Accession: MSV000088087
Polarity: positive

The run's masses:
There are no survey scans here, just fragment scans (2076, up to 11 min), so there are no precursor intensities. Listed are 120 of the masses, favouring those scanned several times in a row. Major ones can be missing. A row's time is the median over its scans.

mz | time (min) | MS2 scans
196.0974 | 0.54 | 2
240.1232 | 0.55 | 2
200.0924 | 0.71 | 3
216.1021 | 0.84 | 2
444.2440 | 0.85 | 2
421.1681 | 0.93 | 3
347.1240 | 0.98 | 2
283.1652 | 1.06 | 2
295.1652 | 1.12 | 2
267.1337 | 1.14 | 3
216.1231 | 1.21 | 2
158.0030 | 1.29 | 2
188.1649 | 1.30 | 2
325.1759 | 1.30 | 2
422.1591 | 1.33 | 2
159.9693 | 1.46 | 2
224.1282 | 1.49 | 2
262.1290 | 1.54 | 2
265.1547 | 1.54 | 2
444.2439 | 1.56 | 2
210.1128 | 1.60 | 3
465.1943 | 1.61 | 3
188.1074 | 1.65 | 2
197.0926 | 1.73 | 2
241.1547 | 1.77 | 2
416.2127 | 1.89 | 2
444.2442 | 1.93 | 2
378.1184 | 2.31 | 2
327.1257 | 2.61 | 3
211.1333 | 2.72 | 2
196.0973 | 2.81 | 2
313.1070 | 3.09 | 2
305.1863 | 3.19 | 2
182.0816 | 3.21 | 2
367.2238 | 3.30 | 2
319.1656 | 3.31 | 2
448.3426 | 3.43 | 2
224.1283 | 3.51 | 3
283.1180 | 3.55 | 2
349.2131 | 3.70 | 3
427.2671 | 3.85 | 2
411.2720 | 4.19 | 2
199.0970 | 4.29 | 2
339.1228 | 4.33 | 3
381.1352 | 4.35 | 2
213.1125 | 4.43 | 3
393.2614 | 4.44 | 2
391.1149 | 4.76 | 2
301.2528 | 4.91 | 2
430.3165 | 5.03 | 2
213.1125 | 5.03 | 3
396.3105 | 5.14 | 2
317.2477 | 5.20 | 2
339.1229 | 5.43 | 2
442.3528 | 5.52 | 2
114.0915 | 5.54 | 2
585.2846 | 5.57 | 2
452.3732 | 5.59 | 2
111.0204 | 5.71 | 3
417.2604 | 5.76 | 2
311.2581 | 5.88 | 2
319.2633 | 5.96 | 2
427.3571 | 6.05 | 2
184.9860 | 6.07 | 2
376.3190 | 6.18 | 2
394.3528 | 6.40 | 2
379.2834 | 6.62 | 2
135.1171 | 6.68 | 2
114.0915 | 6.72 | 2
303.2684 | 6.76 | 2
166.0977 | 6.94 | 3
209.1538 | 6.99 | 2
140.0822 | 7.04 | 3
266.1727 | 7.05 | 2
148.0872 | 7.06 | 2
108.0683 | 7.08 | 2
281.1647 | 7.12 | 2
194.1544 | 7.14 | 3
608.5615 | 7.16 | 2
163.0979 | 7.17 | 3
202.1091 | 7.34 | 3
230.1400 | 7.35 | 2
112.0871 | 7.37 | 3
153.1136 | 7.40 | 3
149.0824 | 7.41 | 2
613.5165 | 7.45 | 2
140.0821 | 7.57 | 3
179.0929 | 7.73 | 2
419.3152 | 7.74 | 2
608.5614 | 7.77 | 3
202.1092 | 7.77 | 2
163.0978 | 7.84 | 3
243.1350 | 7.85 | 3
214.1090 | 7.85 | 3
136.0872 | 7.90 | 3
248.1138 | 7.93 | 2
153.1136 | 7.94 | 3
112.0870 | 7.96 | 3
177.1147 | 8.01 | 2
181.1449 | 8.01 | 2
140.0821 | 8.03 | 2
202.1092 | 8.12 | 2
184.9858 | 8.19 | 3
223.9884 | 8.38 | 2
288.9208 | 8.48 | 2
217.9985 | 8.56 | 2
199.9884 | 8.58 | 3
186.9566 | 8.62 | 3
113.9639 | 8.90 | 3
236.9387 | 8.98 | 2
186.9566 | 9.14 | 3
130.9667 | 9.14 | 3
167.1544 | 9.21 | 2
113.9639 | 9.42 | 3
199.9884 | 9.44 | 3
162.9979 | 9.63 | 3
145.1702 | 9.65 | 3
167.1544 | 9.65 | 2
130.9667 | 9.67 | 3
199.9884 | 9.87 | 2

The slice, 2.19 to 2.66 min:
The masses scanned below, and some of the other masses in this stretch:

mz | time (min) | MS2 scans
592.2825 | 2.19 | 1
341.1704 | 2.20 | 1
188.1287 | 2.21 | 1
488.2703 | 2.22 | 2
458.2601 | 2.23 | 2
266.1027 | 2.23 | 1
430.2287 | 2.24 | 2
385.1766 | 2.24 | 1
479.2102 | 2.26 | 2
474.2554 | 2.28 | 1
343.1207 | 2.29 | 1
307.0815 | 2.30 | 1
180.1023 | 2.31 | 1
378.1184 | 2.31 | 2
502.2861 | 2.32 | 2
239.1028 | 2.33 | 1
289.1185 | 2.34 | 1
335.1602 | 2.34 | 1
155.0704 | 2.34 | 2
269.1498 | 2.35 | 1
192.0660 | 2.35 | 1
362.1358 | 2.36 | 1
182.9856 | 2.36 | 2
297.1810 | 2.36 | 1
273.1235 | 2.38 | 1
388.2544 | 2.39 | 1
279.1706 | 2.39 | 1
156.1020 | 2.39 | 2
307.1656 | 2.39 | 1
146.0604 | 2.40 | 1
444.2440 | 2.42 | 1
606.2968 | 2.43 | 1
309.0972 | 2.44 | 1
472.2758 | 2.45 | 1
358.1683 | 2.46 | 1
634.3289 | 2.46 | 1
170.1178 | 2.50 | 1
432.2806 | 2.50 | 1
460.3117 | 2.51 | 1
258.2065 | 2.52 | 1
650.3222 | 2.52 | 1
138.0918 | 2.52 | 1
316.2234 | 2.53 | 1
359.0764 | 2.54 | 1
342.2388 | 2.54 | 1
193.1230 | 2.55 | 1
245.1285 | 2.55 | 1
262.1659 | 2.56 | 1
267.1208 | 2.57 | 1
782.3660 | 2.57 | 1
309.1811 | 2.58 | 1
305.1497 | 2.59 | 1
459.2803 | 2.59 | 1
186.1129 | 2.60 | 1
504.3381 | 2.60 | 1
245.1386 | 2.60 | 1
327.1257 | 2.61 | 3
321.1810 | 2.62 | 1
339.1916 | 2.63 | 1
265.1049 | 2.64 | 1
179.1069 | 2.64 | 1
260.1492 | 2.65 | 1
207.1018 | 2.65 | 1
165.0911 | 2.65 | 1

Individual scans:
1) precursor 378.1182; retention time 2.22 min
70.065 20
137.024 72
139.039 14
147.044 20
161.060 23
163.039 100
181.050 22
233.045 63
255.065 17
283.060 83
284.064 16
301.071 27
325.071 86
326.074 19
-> Ion formula C18H20NO8+; adduct and structure open. (p = 0.99)

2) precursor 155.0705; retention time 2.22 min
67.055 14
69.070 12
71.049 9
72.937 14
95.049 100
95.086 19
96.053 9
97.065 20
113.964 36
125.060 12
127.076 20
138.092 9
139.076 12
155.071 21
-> Peaks explained: 127.076 C7H11O2+, 97.065 C6H9O+, 95.049 C6H7O+. Ion formula C8H11O3+; adduct and structure open. (p = 1.00)

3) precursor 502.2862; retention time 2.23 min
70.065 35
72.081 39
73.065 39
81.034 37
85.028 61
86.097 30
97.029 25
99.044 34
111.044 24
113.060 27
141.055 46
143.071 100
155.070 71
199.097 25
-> By mass alone: 155.070 C8H11O3+, 143.071 C7H11O3+, 141.055 C7H9O3+, 85.028 C4H5O2+, 73.065 C4H9O+. Tentative formulas, best first: C21H44NO12+ 0.89. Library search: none.

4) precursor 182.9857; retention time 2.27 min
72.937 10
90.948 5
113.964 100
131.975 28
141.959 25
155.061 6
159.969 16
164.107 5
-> Likely inorganic or metal-containing ion. (p = 0.80)

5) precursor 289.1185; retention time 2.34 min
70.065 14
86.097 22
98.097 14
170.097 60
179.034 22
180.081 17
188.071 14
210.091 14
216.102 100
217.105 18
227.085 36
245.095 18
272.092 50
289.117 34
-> C15H17N2O4+; most likely C15H16N2O4 as [M+H]+. No structure assigned. (p = 0.94).
Chance of each structure for C15H16N2O4 [M+H]+: O=C(O)CCC1NC(C(=O)O)Cc2c1[nH]c1ccccc21, p=0.50; O=C(O)CCC1(C(=O)O)NCCc2c1[nH]c1ccccc21, p=0.05; something else, p=0.45

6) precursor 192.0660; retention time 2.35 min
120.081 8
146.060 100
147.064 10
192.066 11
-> Ion formula C10H10NO3+; adduct and structure open. (p = 0.92).
Chance of each structure for C10H9NO3 [M+H]+: 5-hydroxyindole-3-acetic acid, O=C(O)Cc1c[nH]c2ccc(O)cc12, p=0.36; something else, p=0.64

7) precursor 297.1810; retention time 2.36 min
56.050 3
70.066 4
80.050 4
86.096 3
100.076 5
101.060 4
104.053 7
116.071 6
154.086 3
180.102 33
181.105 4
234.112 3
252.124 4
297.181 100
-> Tentative composition C15H25N2O4+. (p = 0.51)

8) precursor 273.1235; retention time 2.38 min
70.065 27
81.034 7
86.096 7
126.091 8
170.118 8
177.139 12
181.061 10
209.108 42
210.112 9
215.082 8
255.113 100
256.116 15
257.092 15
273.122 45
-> Fragment formulas: 257.092 C14H13N2O3+, 255.113 C15H15N2O2+, 209.108 C14H13N2+, 70.065 C4H8N+. C15H17N2O3+; most likely C15H16N2O3 as [M+H]+. No structure assigned. (p = 0.73)

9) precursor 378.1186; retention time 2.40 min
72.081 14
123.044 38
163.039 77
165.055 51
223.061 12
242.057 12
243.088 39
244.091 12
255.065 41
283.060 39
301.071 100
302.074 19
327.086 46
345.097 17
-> C18H20NO8+; most likely C18H16O8 as [M+NH4]+. No structure assigned. (p = 0.91)

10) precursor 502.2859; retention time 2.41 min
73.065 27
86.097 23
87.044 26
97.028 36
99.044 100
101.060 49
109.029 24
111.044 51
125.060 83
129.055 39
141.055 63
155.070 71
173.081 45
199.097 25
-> Ion formula C21H44NO12+; adduct and structure open. (p = 0.92)

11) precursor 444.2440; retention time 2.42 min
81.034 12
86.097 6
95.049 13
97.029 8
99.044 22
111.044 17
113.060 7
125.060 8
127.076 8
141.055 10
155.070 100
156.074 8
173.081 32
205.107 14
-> C18H38NO11+; most likely C18H34O11 as [M+NH4]+. No structure assigned. (p = 0.95). Likely class: Organooxygen compounds.
Chance of each structure for C18H34O11 [M+NH4]+: COCC1OC(OC2C(COC)OC(O)C(OC)C2OC)C(OC)C(OC)C1O, p=0.27; COCC1OC(OC2C(CO)OC(O)C(OC)C2OC)C(OC)C(OC)C1OC, p=0.06; something else, p=0.67

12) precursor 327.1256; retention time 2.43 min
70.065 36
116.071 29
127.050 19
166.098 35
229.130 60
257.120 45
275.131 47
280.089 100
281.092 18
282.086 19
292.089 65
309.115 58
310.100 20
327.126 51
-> Precursor loses NH3 to 310.100, H2O to 309.115, H2O + NH3 to 292.089. [M+H]+ of C19H19ClN2O; a weak lead is OC1Cc2cccnc2C(=C2CCNCC2)c2ccc(Cl)cc21 or something close to it. (p = 0.50). Likely class: Benzazepines.
Chance of each structure for C19H19ClN2O [M+H]+: OC1Cc2cccnc2C(=C2CCNCC2)c2ccc(Cl)cc21, p=0.11; OC1Cc2cc(Cl)ccc2C(=C2CCNCC2)c2ncccc21, p=0.09; [O-][n+]1cccc2c1C(=C1CCNCC1)c1ccc(Cl)cc1CC2, p=0.04; OC1(C2CCNCC2)c2ccc(Cl)cc2C=Cc2cccnc21, p=0.03; something else, p=0.73

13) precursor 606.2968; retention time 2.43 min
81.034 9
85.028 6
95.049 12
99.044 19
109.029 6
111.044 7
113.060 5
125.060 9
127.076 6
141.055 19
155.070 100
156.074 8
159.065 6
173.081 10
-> C24H48NO16+; most likely C24H44O16 as [M+NH4]+. No structure assigned. (p = 0.95). Likely class: Organooxygen compounds.
Chance of each structure for C24H44O16 [M+NH4]+: COCC1OC(OC2C(COC)OC(OC3C(COC)OC(O)C(OC)C3O)C(OC)C2O)C(OC)C(O)C1O, p=0.44; COC1C(O)OC(CO)C(OC2OC(CO)C(OC3OC(CO)C(O)C(OC)C3OC)C(OC)C2OC)C1OC, p=0.08; COCC1OC(OC2C(COC)OC(OC3C(COC)OC(O)C(O)C3OC)C(O)C2OC)C(O)C(OC)C1O, p=0.06; something else, p=0.42

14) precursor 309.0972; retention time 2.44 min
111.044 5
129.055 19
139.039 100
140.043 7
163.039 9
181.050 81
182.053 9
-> Tentative composition C15H17O7+. (p = 0.88)

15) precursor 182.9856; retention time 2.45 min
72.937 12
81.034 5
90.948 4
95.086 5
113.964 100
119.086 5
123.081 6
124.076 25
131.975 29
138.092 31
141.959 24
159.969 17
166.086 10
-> Likely inorganic or metal-containing ion. (p = 0.80)

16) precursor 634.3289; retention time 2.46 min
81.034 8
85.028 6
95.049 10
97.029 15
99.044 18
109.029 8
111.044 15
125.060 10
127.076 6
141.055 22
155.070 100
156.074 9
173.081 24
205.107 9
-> Fragments: 173.081 C8H13O4+, 155.070 C8H11O3+, 141.055 C7H9O3+, 99.044 C5H7O2+. C26H52NO16+; most likely C26H48O16 as [M+NH4]+. No structure assigned. (p = 0.91).
Chance of each structure for C26H48O16 [M+NH4]+: COCC1OC(OC2C(COC)OC(OC3C(CO)OC(O)C(OC)C3OC)C(OC)C2OC)C(OC)C(OC)C1O (in silico), p=0.07; COCC1OC(OC2C(COC)OC(OC3C(COC)OC(O)C(OC)C3OC)C(OC)C2OC)C(O)C(OC)C1O (in silico), p=0.04; something else, p=0.89

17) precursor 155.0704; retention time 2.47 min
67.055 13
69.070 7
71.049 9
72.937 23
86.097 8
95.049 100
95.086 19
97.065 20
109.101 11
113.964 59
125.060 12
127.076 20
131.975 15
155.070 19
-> Precursor loses CO to 127.076, CH2O to 125.060, C2H4O2 to 95.049. C8H11O3+; most likely C8H10O3 as [M+H]+. No structure assigned. (p = 0.73)

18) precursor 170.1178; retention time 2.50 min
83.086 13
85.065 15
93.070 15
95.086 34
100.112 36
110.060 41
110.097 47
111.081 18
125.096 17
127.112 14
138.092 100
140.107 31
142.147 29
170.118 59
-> Assigned product ions: 138.092 C8H12NO+, 110.097 C7H12N+, 110.060 C6H8NO+. Ion formula C9H16NO2+; adduct and structure open. (p = 1.00)

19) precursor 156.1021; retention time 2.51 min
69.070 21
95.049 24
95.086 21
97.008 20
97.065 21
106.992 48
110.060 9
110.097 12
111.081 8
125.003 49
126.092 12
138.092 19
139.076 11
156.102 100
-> Precursor loses NH3 to 139.076, H2O to 138.092, CH2O to 126.092, CH2O2 to 110.097. C8H14NO2+; most likely C8H13NO2 as [M+H]+. No structure assigned. (p = 0.80)

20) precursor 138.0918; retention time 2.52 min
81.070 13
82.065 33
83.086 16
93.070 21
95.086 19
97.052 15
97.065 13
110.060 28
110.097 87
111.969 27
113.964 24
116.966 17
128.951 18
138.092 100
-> Precursor loses CO to 110.097, C2H4 to 110.060, HNCO to 95.086, CH3NO to 93.070. Assigned product ions: 110.097 C7H12N+, 110.060 C6H8NO+, 93.070 C7H9+, 82.065 C5H8N+. Tentative composition C8H12NO+. (p = 0.85)

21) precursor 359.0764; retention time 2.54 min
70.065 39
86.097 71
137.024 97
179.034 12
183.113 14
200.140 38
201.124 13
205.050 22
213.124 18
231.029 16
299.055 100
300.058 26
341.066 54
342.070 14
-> Precursor loses H2O to 341.066, C2H4O2 to 299.055. By mass alone: 86.097 C5H12N+, 70.065 C4H8N+. Often a marker: 86.097 (leucine or isoleucine immonium), 70.065 (proline immonium); isomers are possible. No confident formula. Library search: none.

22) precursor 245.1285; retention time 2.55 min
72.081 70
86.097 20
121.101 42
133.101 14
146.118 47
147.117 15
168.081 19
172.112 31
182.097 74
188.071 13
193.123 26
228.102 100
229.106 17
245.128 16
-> Ion formula C14H17N2O2+; adduct and structure open. (p = 1.00)

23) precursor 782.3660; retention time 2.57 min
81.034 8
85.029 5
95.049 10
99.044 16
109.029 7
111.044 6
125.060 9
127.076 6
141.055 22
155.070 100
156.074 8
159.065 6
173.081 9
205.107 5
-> By mass alone: 155.070 C8H11O3+, 141.055 C7H9O3+, 125.060 C7H9O2+, 99.044 C5H7O2+, 95.049 C6H7O+. No confident formula. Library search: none.

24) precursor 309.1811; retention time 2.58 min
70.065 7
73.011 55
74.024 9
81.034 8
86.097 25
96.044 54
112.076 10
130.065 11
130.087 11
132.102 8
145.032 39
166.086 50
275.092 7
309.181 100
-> Fragment formulas: 166.086 C9H12NO2+, 130.087 C6H12NO2+, 130.065 C9H8N+, 112.076 C6H10NO+, 96.044 C5H6NO+, 86.097 C5H12N+. Tentative composition C16H25N2O4+. (p = 0.68)

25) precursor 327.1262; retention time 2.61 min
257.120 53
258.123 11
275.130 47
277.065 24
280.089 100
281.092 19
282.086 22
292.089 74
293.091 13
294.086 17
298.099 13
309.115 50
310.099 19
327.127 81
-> Precursor loses H2O to 309.115, H2O + NH3 to 292.089. Peaks explained: 309.115 C19H18ClN2+, 298.099 C18H17ClNO+, 292.089 C19H15ClN+, 280.089 C18H15ClN+. [M+H]+ of C19H19ClN2O; a weak lead is OC1Cc2cccnc2C(=C2CCNCC2)c2ccc(Cl)cc21 or something close to it. (p = 0.51). Likely class: Benzazepines.
Chance of each structure for C19H19ClN2O [M+H]+: OC1Cc2cccnc2C(=C2CCNCC2)c2ccc(Cl)cc21, p=0.11; OC1Cc2cc(Cl)ccc2C(=C2CCNCC2)c2ncccc21, p=0.09; [O-][n+]1cccc2c1C(=C1CCNCC1)c1ccc(Cl)cc1CC2, p=0.04; OC1(C2CCNCC2)c2ccc(Cl)cc2C=Cc2cccnc21, p=0.03; something else, p=0.73

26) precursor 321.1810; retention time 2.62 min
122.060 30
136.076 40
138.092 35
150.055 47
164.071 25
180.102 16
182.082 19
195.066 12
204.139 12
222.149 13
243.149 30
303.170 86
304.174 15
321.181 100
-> Precursor loses H2O to 303.170. Tentative composition C17H25N2O4+. A better scan would help confirm this. (p = 0.75)

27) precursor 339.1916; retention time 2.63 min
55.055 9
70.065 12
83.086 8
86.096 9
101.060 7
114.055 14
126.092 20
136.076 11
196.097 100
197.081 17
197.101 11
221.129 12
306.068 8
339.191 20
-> Tentative composition C17H27N2O5+. This ion alone may not settle the call. (p = 0.67)

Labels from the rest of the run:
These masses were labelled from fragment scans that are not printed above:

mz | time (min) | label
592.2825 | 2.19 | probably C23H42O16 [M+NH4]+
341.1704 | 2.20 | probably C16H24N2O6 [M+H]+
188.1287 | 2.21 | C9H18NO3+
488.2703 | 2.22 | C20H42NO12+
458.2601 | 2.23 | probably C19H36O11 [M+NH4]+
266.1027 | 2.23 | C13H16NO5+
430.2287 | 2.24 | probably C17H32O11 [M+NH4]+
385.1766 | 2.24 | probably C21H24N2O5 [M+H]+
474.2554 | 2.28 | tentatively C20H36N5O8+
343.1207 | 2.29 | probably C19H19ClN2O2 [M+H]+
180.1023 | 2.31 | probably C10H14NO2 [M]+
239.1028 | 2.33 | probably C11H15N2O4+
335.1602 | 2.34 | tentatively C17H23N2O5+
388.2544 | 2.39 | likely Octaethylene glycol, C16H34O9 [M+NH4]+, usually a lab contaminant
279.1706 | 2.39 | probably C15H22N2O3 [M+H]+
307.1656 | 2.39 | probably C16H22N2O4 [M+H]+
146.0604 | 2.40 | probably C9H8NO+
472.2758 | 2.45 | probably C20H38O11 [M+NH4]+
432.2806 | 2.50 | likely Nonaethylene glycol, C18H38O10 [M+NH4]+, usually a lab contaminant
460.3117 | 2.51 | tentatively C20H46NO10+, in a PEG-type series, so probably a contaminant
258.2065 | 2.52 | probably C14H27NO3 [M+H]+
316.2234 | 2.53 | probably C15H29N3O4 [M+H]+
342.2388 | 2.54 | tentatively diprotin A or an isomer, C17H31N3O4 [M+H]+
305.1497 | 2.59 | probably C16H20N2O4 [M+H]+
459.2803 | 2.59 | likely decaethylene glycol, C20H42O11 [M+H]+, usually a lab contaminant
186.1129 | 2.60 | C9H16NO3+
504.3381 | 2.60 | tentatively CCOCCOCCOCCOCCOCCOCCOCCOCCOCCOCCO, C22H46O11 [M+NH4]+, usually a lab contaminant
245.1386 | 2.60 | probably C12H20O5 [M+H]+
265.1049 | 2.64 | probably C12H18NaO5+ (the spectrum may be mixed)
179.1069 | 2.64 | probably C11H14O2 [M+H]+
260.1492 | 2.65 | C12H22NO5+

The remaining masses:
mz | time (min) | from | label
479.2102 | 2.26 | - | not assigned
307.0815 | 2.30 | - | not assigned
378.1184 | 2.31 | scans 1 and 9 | probably C18H16O8 [M+NH4]+
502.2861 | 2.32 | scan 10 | C21H44NO12+
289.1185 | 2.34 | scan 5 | probably C15H16N2O4 [M+H]+
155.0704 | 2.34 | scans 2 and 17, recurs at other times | probably C8H10O3 [M+H]+ (perhaps background, or a peak's tail)
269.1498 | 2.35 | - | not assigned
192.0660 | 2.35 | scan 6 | C10H10NO3+
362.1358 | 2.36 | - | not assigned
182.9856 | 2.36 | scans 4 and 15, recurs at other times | probably an inorganic or metal-containing ion (perhaps background, or a peak's tail)
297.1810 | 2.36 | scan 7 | tentatively C15H25N2O4+
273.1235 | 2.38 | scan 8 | probably C15H16N2O3 [M+H]+
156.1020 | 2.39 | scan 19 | probably C8H13NO2 [M+H]+
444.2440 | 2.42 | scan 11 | probably C18H34O11 [M+NH4]+
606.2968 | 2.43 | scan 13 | probably C24H44O16 [M+NH4]+
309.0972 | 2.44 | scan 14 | tentatively C15H17O7+
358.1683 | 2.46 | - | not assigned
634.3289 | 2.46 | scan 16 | probably C26H48O16 [M+NH4]+
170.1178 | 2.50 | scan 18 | C9H16NO2+
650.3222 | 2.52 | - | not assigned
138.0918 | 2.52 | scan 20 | tentatively C8H12NO+
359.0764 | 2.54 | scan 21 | not assigned
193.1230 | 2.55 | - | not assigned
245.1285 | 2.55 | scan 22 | C14H17N2O2+
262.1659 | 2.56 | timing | probably [M+NH4]+ of the molecule that gives 245.1386 (C12H20O5)
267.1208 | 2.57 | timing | probably [M+Na]+ of the molecule that gives 245.1386 (C12H20O5)
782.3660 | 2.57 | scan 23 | not assigned
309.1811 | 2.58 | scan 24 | tentatively C16H25N2O4+
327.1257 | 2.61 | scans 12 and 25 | tentatively OC1Cc2cccnc2C(=C2CCNCC2)c2ccc(Cl)cc21 or an isomer, C19H19ClN2O [M+H]+
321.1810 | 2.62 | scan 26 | tentatively C17H25N2O4+
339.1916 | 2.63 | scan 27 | tentatively C17H27N2O5+
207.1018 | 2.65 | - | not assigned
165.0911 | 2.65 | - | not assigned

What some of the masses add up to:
- At 2.60 min, 3 masses probably come from one molecule, C12H20O5: 245.1386 [M+H]+, 267.1208 [M+Na]+ and 262.1659 [M+NH4]+.